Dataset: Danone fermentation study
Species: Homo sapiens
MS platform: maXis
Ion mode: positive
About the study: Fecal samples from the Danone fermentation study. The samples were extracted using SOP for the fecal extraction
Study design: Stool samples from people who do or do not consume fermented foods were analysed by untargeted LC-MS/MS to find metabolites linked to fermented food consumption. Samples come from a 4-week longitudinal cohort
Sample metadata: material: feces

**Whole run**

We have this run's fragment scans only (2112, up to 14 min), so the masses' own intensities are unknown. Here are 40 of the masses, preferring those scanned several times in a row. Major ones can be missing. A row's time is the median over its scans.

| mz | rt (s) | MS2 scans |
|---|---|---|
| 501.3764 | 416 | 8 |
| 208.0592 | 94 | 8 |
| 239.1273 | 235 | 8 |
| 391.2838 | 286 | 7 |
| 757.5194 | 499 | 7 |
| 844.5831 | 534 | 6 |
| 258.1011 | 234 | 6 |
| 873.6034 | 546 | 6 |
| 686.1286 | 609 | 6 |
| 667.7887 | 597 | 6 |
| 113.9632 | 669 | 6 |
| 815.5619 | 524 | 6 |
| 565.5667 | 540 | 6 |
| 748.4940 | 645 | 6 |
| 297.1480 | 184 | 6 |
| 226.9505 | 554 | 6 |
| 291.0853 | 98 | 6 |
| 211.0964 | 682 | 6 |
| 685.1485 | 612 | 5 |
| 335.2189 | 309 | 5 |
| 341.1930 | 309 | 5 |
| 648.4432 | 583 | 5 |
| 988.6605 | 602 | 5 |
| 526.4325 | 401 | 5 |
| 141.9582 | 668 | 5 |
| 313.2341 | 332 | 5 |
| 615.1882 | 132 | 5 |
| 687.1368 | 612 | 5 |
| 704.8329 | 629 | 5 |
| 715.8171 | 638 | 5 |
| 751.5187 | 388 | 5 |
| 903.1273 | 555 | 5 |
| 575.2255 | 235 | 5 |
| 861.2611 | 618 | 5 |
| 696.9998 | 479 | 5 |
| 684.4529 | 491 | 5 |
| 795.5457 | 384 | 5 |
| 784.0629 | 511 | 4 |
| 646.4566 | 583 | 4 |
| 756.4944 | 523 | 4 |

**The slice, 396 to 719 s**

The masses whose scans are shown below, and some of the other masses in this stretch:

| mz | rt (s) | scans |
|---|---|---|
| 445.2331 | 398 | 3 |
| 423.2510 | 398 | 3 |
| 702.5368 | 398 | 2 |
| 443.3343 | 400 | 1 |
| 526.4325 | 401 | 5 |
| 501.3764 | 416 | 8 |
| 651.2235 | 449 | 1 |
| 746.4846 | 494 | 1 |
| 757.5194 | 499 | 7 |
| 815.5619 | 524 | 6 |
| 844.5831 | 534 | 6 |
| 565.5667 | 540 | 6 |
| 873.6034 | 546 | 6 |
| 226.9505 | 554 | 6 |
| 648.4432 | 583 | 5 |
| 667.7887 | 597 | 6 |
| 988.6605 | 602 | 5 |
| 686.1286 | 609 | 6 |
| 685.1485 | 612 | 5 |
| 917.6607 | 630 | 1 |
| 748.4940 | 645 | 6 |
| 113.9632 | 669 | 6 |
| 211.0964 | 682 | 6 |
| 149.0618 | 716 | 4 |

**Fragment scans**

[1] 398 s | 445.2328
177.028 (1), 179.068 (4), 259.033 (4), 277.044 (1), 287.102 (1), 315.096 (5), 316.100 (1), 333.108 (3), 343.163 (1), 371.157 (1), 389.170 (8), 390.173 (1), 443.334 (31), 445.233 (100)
Best ion formula, uncertain: C20H39NaO7P+.

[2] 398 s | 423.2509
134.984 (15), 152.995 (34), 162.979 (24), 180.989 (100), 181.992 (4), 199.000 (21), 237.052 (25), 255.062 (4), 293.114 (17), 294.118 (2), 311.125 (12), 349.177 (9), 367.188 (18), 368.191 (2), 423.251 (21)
[M+H]+ of C20H39O7P, probably dibutyl 2-dibutoxyphosphorylbutanedioate, CCCCOC(=O)CC(C(=O)OCCCC)P(=O)(OCCCC)OCCCC. (p = 0.76).
Structure candidates for C20H39O7P [M+H]+, most likely first: dibutyl 2-dibutoxyphosphorylbutanedioate, CCCCOC(=O)CC(C(=O)OCCCC)P(=O)(OCCCC)OCCCC: 0.76 | something else: 0.24
Assigned peaks: 423.251 C20H40O7P+ (precursor) | 367.188 C16H32O7P+ loss of C4H8 | 349.177 C16H30O6P+ loss of C4H10O | 311.125 C12H24O7P+ | 293.114 C12H22O6P+ | 255.062 C8H16O7P+ | 237.052 C8H14O6P+ | 199.000 C4H8O7P+ | 180.989 C4H6O6P+ | 162.979 C4H4O5P+ | 152.995 C3H6O5P+ | 134.984 C3H4O4P+

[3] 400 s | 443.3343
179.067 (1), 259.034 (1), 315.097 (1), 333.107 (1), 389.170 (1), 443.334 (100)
Composition C23H48NaO6+; not identified further. Another ion of the same compound would help confirm this.

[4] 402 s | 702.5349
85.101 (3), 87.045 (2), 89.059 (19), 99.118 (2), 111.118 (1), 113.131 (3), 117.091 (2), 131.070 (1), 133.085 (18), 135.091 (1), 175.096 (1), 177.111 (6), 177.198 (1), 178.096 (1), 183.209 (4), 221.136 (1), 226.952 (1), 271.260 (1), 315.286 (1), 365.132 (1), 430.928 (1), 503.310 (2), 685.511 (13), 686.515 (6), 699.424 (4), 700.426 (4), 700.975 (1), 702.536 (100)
[M+NH4]+ of C35H72O12; a weak lead is CCCCCCCCCCCCCOCCOCCOCCOCCOCCOCCOCCOCCOCCOCCOCCO or something close to it. (p = 0.51). Class: Organooxygen compounds.
Structure candidates for C35H72O12 [M+NH4]+, most likely first: CCCCCCCCCCCCCOCCOCCOCCOCCOCCOCCOCCOCCOCCOCCOCCO: 0.41 | CC(C)CCCCCCCCCCOCCOCCOCCOCCOCCOCCOCCOCCOCCOCCOCCO: 0.07 | something else: 0.52
Assigned peaks: 702.536 C35H76NO12+ (precursor) | 685.511 C35H73O12+ loss of NH3 | 177.111 C8H17O4+ | 175.096 C8H15O4+ | 133.085 C6H13O3+ | 131.070 C6H11O3+ | 117.091 C6H13O2+ | 89.059 C4H9O2+ | 87.045 C4H7O2+ | 85.101 C6H13+

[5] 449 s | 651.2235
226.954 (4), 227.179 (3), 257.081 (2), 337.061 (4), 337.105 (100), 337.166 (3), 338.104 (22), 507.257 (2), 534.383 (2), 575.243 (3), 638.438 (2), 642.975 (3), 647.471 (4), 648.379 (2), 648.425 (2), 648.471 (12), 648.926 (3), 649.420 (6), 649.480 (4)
Best ion formula, uncertain: C36H36NaO10+. (p = 0.86)

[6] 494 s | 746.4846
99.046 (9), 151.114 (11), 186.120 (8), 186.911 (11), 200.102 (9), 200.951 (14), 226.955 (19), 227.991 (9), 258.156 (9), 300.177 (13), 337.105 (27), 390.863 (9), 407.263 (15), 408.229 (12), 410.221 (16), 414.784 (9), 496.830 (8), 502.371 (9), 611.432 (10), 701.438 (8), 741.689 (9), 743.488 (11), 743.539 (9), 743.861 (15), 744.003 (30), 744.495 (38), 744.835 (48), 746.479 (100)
Best ion formula, uncertain: C42H68NO10+.

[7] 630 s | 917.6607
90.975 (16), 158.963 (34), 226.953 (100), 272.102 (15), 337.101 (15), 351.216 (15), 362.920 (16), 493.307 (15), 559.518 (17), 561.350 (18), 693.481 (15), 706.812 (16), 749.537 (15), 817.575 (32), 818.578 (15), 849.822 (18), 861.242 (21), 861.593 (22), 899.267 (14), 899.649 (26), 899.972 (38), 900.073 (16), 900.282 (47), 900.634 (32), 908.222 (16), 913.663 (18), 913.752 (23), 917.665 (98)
Neutral losses: NH3 to 900.634, H2O to 899.649, C4H8 to 861.593. No formula scored well. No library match.

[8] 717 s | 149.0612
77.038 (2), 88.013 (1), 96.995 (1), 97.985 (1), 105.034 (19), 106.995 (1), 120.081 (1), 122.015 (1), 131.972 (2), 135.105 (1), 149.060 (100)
No formula scored well. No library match.

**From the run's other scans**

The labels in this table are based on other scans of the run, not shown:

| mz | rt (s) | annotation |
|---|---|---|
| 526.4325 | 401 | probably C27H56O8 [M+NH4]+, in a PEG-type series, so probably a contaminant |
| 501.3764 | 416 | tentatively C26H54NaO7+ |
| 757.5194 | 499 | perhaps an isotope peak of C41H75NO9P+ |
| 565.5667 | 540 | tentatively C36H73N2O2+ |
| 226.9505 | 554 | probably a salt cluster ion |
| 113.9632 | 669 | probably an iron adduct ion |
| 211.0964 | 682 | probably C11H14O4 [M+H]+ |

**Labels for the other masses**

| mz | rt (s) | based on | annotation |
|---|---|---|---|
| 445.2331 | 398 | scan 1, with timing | probably [M+Na]+ of the molecule that gives 423.2510 (likely dibutyl 2-dibutoxyphosphorylbutanedioate), usually a lab contaminant |
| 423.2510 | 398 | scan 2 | likely dibutyl 2-dibutoxyphosphorylbutanedioate, C20H39O7P [M+H]+, usually a lab contaminant |
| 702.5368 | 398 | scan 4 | tentatively CCCCCCCCCCCCCOCCOCCOCCOCCOCCOCCOCCOCCOCCOCCOCCO or an isomer, C35H72O12 [M+NH4]+, usually a lab contaminant |
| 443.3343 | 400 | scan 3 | probably C23H48NaO6+ |
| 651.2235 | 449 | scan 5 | tentatively C36H36NaO10+ |
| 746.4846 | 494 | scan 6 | tentatively C42H68NO10+ |
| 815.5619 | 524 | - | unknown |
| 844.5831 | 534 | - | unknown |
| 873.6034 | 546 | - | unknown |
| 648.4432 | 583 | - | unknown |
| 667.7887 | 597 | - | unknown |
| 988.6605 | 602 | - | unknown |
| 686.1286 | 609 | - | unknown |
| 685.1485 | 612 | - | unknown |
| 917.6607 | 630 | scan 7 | unknown |
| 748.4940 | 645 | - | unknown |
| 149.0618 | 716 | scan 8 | unknown |

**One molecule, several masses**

- At 398 s, 2 masses probably come from one molecule, likely dibutyl 2-dibutoxyphosphorylbutanedioate (C20H39O7P), usually a lab contaminant: 423.2510 [M+H]+ and 445.2331 [M+Na]+.